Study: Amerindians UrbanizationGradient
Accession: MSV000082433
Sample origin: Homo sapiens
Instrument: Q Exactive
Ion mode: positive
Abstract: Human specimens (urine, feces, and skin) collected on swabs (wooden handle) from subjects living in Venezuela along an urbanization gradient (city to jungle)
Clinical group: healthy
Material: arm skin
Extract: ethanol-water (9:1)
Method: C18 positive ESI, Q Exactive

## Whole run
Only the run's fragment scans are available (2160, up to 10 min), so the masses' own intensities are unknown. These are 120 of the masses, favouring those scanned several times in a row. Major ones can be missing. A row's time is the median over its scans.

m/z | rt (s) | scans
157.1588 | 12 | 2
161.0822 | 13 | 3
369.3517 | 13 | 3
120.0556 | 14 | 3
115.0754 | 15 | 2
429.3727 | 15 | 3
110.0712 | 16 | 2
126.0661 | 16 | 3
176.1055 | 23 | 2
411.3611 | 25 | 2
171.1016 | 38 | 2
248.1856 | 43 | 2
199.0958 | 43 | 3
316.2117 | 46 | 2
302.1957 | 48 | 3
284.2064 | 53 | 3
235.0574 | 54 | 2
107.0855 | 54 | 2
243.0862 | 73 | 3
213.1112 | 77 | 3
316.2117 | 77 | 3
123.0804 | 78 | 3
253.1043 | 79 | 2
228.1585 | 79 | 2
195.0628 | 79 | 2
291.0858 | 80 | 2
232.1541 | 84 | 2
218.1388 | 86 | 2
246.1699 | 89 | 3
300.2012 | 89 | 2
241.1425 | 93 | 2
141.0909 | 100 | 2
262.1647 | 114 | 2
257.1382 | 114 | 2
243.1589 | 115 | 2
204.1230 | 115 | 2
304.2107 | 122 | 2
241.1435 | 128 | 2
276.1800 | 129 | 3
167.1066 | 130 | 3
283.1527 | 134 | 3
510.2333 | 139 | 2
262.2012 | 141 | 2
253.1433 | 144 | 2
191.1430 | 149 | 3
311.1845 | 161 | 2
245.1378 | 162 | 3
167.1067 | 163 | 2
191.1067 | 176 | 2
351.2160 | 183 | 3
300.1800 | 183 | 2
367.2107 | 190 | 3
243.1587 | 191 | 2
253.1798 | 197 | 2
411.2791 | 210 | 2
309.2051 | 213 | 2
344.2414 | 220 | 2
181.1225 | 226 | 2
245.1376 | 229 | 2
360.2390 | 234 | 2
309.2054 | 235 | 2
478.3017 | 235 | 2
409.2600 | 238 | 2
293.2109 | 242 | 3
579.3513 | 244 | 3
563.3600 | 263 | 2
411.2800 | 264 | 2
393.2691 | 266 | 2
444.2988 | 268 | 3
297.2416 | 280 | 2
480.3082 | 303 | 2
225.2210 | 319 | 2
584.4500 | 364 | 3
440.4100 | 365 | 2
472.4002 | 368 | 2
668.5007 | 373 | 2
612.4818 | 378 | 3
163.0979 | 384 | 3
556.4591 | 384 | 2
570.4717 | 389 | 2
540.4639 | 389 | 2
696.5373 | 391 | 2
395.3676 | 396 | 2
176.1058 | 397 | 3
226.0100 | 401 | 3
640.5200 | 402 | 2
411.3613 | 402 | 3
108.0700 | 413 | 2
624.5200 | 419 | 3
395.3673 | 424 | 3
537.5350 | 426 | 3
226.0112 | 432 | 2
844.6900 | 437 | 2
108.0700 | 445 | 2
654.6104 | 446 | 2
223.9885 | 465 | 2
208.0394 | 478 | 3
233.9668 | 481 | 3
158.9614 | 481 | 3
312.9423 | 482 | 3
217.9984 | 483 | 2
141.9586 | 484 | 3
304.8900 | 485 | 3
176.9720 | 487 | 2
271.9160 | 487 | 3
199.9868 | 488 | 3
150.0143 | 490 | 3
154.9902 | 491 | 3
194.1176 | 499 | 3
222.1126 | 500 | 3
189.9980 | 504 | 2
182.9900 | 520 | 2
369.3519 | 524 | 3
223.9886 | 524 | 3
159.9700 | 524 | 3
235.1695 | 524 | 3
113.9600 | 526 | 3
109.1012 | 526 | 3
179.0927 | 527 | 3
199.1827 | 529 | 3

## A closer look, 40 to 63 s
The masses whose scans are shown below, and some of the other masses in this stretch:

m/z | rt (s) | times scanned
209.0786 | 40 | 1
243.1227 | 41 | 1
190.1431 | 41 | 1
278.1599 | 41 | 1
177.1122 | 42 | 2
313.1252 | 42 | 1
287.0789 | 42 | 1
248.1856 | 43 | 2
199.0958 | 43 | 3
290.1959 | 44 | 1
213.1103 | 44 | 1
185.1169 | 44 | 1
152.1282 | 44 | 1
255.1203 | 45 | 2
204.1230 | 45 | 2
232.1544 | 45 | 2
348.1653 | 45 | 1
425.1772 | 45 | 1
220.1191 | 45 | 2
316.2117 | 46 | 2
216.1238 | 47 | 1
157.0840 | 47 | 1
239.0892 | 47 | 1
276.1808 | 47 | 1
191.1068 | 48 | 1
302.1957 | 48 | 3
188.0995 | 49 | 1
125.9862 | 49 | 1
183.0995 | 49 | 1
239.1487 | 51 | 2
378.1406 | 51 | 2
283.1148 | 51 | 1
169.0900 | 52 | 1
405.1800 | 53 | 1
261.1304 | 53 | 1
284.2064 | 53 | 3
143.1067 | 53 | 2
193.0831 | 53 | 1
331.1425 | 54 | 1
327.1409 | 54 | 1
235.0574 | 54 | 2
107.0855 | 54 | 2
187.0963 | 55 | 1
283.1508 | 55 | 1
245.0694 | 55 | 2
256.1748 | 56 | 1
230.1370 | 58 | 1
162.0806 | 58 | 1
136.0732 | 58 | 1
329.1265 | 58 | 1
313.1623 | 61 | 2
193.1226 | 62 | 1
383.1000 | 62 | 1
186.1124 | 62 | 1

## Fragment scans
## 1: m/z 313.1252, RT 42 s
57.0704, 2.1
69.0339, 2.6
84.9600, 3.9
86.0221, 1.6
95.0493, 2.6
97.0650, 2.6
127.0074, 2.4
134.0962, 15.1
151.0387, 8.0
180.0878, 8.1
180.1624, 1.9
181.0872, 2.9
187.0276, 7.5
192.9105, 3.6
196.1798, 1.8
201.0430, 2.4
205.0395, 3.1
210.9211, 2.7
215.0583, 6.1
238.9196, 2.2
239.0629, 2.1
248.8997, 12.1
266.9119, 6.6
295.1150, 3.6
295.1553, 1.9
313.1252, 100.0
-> Losses from the precursor: H2O to 295.1150. Tentative composition C13H22NaO7+. Another ion of the same compound would help confirm this.

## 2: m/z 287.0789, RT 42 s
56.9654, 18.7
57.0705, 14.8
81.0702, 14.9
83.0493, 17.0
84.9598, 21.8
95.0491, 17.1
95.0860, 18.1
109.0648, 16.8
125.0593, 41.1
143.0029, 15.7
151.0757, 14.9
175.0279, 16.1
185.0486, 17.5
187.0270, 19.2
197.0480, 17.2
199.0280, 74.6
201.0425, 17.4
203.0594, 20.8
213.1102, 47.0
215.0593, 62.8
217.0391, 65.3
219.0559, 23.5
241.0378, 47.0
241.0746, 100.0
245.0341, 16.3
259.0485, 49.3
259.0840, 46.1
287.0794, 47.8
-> Losses from the precursor: CO to 259.0840, C2H4 to 259.0485, CH2O2 to 241.0746, C2H6O to 241.0378. Tentative composition C16H12N2NaO2+. Another ion of the same compound would help confirm this. (p = 0.55)

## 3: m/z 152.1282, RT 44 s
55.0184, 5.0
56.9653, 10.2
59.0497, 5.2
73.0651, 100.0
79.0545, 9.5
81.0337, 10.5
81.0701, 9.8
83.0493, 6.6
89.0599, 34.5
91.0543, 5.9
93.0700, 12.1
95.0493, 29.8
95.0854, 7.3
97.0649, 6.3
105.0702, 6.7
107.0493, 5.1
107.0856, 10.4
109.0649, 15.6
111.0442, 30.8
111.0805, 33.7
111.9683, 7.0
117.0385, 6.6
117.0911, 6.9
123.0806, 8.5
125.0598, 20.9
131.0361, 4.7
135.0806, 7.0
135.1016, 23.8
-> Losses from the precursor: NH3 to 135.1016. Peaks explained: 135.1016 C6H15O3+, 89.0599 C4H9O2+, 73.0651 C4H9O+. Tentatively 2-(2-Ethoxyethoxy)ethanol, CCOCCOCCO (C6H14O3, [M+NH4]+).

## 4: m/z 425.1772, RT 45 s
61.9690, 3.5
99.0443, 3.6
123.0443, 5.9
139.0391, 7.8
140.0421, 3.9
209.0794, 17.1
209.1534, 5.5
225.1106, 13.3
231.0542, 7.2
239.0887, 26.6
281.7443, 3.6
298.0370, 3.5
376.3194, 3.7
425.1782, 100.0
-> C19H30NaO9+; most likely C19H30O9 as [M+Na]+. No structure assigned. Another ion of the same compound would help confirm this. (p = 0.87)

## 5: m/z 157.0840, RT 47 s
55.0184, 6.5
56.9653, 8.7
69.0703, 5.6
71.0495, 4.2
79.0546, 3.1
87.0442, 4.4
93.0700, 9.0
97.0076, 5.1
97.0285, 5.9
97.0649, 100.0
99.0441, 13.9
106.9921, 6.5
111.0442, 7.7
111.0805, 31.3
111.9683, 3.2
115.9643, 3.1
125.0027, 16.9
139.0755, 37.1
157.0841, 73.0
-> Comes out with scan 3, and together they fit one molecule, C6H14O3, as [M+NH4]+ there and [M+Na]+ here. The ion is then C6H14NaO3+.

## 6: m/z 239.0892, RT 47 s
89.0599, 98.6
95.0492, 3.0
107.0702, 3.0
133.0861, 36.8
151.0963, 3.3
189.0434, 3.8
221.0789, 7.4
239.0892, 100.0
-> C10H16NaO5+; most likely C10H16O5 as [M+Na]+. No structure assigned. A better scan would help confirm this. (p = 0.87)

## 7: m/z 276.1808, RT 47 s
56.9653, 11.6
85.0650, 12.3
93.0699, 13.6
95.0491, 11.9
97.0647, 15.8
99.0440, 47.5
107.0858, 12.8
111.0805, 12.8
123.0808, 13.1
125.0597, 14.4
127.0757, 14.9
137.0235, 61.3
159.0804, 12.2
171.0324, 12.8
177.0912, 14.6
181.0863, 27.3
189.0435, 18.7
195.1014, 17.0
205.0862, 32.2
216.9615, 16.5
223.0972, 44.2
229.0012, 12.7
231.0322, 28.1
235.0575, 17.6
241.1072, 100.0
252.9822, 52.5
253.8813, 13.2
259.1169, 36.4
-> The ion is C13H26NO5+. A better scan would help confirm this.

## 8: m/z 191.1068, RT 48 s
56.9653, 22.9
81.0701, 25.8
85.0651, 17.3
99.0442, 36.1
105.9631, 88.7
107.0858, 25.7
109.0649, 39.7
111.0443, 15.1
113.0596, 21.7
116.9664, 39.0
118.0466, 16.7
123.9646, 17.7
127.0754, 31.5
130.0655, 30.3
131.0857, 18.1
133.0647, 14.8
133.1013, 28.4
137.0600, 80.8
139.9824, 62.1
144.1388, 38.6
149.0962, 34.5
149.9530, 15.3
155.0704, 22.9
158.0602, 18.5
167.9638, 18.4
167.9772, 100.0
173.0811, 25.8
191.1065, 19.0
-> Losses from the precursor: C2H4O2 to 131.0857, C6H6 to 113.0596. The ion is C12H15O2+. A better scan would help confirm this. Some main peaks are unassigned, so the spectrum may be mixed.

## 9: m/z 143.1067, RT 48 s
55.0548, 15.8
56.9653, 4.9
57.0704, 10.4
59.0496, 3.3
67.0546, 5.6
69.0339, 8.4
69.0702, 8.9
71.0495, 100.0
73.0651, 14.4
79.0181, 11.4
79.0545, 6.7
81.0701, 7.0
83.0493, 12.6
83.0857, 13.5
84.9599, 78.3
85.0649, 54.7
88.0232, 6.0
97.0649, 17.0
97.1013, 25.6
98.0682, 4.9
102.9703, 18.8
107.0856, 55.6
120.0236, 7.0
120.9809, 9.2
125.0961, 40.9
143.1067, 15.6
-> Losses from the precursor: 2 H2O to 107.0856, CH2O2 to 97.1013, C2H6O to 97.0649, C2H4O2 to 83.0857. Assigned ions: 107.0856 C8H11+, 97.1013 C7H13+, 97.0649 C6H9O+, 85.0649 C5H9O+, 71.0495 C4H7O+, 55.0548 C4H7+. C8H15O2+; most likely C8H14O2 as [M+H]+. No structure assigned. (p = 0.87)

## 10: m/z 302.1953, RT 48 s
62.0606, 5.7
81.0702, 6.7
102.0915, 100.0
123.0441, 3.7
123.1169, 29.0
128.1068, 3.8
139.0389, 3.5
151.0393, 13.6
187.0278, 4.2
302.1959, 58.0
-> Tentatively CC1(C)CC(OC(=O)CCC(=O)O)CC(C)(C)N1CCO (C15H27NO5, [M+H]+). (p = 0.69).
Ranked candidates for C15H27NO5 [M+H]+:
- 0.69 CC1(C)CC(OC(=O)CCC(=O)O)CC(C)(C)N1CCO
- 0.31 not listed

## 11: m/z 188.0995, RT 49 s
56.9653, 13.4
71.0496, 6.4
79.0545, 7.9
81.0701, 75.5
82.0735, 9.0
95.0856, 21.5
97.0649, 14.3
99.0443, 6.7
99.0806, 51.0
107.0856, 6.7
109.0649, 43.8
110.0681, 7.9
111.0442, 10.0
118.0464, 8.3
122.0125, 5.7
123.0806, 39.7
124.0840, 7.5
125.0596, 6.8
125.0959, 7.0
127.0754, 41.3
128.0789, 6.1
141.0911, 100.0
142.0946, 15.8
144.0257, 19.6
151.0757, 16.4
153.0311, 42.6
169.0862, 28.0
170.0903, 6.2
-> C9H15O4+; most likely C9H14O4 as [M+H]+. No structure assigned. What was isolated is the M+1 isotope of that ion. (p = 0.91)

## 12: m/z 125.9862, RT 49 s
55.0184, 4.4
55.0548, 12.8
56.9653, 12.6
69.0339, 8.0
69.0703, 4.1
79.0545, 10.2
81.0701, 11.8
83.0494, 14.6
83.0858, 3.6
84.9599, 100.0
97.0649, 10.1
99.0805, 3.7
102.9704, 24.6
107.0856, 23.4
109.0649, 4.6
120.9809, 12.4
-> Not annotated.

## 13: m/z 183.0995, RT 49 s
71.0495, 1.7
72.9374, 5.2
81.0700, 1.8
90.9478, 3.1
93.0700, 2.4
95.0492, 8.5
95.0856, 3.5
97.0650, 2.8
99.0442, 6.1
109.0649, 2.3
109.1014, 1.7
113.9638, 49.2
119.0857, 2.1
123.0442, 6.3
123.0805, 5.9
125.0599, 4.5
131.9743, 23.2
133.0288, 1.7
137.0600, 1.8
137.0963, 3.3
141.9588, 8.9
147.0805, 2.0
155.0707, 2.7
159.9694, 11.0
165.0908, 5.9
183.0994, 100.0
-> Tentative composition C6H11N6O+. A better scan would help confirm this.

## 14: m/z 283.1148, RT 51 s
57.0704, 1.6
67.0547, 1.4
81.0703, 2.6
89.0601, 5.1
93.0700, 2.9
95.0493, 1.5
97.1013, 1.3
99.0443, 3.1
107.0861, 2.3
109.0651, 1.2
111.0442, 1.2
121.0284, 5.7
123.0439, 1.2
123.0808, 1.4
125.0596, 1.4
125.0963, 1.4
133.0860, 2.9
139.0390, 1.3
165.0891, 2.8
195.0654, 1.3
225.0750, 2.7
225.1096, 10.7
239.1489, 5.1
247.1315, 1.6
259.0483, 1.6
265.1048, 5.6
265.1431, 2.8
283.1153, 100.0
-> Losses from the precursor: H2O to 265.1048. Peaks explained: 265.1048 C12H18NaO5+, 225.1096 C10H18NaO4+, 121.0284 C7H5O2+, 89.0601 C4H9O2+. Tentative composition C12H20NaO6+. (p = 0.74).
Ranked candidates for C12H20O6 [M+Na]+:
- 0.14 CC1(C)OC2C(O)C3OC(C)(C)OC3C(O)C2O1
- 0.11 CC1(C)OC2C(O)C(O)C3OC(C)(C)OC3C2O1
- 0.75 not listed

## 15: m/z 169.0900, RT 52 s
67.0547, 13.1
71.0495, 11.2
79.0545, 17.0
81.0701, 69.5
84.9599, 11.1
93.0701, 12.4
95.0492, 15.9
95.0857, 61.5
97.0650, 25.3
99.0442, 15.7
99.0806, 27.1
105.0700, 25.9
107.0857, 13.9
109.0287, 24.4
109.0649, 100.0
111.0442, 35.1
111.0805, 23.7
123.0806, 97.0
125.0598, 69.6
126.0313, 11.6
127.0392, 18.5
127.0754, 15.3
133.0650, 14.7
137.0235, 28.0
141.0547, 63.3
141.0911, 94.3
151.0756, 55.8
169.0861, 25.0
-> No annotation.

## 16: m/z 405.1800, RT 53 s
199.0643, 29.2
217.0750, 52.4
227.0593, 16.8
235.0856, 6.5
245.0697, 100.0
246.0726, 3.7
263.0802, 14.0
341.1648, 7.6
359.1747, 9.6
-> Formula candidates: C16H29N4O6S+ 0.20.

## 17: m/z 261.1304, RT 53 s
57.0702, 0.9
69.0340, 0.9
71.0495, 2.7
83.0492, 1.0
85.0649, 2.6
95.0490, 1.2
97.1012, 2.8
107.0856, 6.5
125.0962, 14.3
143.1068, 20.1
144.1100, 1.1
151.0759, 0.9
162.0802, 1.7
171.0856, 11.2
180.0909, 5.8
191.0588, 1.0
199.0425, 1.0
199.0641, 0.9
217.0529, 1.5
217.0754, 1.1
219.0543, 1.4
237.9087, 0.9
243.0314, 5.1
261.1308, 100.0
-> Tentatively pentaethylene glycol, OCCOCCOCCOCCOCCO (C10H22O6, [M+Na]+). Another ion of the same compound would help confirm this. (p = 0.51)

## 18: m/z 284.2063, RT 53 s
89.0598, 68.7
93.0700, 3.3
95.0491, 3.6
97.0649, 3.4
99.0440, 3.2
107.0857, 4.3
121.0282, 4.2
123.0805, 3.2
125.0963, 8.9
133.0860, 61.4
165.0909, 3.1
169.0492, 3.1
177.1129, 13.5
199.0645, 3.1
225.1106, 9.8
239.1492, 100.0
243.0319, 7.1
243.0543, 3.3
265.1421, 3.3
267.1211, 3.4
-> Losses from the precursor: C2H7N to 239.1492. Tentatively 3,6,9,12,15-Pentaoxaheptadecan-1-ol, CCOCCOCCOCCOCCOCCO (C12H26O6, [M+NH4]+). (p = 0.51). Class: Organooxygen compounds.
Ranked candidates for C12H26O6 [M+NH4]+:
- 0.51 3,6,9,12,15-Pentaoxaheptadecan-1-ol, CCOCCOCCOCCOCCOCCO
- 0.49 not listed

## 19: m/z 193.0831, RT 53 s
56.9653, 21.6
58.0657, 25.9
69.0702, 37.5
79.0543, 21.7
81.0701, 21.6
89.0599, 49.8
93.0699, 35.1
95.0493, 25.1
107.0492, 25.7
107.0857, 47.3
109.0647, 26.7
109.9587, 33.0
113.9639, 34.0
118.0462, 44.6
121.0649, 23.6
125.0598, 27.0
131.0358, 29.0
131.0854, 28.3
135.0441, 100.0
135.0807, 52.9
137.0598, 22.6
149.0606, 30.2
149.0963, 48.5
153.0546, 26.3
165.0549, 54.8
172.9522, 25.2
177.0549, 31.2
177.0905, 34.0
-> The ion is C9H14NaO3+. Another ion of the same compound would help confirm this.

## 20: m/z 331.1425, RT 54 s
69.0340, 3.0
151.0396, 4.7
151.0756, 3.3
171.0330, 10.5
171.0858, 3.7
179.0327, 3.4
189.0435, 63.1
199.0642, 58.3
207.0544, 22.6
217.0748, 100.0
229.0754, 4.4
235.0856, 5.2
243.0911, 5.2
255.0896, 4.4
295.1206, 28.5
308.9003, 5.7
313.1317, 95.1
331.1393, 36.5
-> Likely metal adduct ion. (p = 0.51)

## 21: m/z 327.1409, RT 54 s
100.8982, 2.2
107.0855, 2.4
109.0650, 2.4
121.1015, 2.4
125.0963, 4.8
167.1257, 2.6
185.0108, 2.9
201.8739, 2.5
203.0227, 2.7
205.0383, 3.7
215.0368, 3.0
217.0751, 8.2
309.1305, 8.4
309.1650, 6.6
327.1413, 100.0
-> Losses from the precursor: H2O to 309.1305. Tentative composition C14H24NaO7+. Another ion of the same compound would help confirm this.

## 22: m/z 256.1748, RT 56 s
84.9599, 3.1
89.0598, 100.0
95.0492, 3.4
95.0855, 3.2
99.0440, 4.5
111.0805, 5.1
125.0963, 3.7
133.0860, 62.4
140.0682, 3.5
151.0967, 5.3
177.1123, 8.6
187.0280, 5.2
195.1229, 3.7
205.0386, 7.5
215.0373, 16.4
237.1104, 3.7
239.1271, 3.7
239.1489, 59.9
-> Elutes with scan 17, and together they fit one molecule, C10H22O6, as [M+Na]+ there and [M+NH4]+ here. Losses from the precursor: NH3 to 239.1489. Tentatively pentaethylene glycol, OCCOCCOCCOCCOCCO (C10H22O6, [M+NH4]+). (p = 0.62).
Ranked candidates for C10H22O6 [M+NH4]+:
- 0.62 pentaethylene glycol, OCCOCCOCCOCCOCCO
- 0.38 not listed

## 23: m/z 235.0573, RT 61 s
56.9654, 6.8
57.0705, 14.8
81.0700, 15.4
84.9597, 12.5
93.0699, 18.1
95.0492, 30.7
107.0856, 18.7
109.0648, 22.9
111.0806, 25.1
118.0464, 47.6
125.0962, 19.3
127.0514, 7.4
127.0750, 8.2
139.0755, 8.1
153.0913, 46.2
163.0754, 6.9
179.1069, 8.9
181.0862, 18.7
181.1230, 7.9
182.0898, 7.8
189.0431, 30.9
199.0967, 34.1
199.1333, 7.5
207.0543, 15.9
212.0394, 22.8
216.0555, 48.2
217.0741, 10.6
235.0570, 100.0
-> Fragment formulas: 111.0806 C7H11O+, 95.0492 C6H7O+. Tentative composition C10H12NaO5+.

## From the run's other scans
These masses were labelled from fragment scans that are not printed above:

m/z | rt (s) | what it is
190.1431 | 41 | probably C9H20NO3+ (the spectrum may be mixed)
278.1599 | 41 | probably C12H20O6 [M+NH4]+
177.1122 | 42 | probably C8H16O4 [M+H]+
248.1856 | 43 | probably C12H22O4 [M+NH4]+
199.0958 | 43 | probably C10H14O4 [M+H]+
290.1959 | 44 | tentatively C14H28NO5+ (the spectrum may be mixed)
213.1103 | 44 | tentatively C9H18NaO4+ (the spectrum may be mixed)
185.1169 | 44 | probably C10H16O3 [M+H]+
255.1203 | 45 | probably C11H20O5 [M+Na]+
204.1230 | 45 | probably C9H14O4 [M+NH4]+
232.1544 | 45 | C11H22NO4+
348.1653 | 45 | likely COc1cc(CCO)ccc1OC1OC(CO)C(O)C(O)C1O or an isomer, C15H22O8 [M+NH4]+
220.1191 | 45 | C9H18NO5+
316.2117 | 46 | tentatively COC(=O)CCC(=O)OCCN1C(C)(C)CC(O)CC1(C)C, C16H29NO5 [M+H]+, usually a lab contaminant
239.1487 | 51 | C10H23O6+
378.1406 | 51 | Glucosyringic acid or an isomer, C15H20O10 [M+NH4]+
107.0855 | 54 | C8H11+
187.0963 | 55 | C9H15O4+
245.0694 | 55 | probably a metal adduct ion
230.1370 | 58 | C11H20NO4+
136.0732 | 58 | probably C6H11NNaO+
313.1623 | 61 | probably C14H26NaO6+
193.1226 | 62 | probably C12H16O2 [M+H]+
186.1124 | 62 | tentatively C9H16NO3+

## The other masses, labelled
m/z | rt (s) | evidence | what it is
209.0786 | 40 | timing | probably [M+Na]+ of the molecule that gives 204.1230 (C9H14O4)
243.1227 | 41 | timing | probably [M+H-H2O]+ of the molecule that gives 278.1599 (C12H20O6)
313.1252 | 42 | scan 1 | tentatively C13H22NaO7+
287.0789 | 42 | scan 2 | tentatively C16H12N2NaO2+
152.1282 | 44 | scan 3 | tentatively 2-(2-Ethoxyethoxy)ethanol, C6H14O3 [M+NH4]+, usually a lab contaminant
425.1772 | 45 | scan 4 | probably C19H30O9 [M+Na]+
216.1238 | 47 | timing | probably [M+NH4]+ of the molecule that gives 199.0958 (C10H14O4)
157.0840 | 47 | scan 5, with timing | probably [M+Na]+ of the molecule that gives 152.1282 (tentatively 2-(2-Ethoxyethoxy)ethanol), usually a lab contaminant
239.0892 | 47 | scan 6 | probably C10H16O5 [M+Na]+
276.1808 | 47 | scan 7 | probably C13H26NO5+
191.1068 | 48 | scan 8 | probably C12H15O2+ (the spectrum may be mixed)
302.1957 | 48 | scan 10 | tentatively CC1(C)CC(OC(=O)CCC(=O)O)CC(C)(C)N1CCO, C15H27NO5 [M+H]+, usually a lab contaminant
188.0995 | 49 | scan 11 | perhaps an isotope peak of C9H15O4+
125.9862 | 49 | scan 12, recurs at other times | unlabelled (perhaps background, or a peak's tail)
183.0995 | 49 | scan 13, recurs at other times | tentatively C6H11N6O+ (perhaps background, or a peak's tail)
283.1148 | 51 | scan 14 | tentatively C12H20NaO6+
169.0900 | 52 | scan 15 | unlabelled
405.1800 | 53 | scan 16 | unlabelled
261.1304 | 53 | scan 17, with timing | probably [M+Na]+ of the molecule that gives 256.1748 (tentatively pentaethylene glycol), usually a lab contaminant
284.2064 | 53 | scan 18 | tentatively 3,6,9,12,15-Pentaoxaheptadecan-1-ol, C12H26O6 [M+NH4]+, usually a lab contaminant
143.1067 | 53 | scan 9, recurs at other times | probably C8H14O2 [M+H]+ (perhaps background, or a peak's tail)
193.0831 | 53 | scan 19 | probably C9H14NaO3+
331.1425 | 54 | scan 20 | probably a metal adduct ion
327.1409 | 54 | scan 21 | tentatively C14H24NaO7+
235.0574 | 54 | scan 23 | tentatively C10H12NaO5+
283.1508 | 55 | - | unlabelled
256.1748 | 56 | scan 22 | tentatively pentaethylene glycol, C10H22O6 [M+NH4]+, usually a lab contaminant
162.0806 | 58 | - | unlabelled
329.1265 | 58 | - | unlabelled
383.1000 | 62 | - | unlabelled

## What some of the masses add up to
- At 41 s, 2 masses probably come from one molecule, C12H20O6: 278.1599 [M+NH4]+ and 243.1227 [M+H-H2O]+.
- At 43 s, 2 masses probably come from one molecule, C10H14O4: 199.0958 [M+H]+ and 216.1238 [M+NH4]+.
- At 44 s, 2 masses probably come from one molecule, tentatively 2-(2-Ethoxyethoxy)ethanol (C6H14O3), usually a lab contaminant: 152.1282 [M+NH4]+ and 157.0840 [M+Na]+.
- At 45 s, 2 masses probably come from one molecule, C9H14O4: 204.1230 [M+NH4]+ and 209.0786 [M+Na]+.
- At 56 s, 2 masses probably come from one molecule, tentatively pentaethylene glycol (C10H22O6), usually a lab contaminant: 256.1748 [M+NH4]+ and 261.1304 [M+Na]+.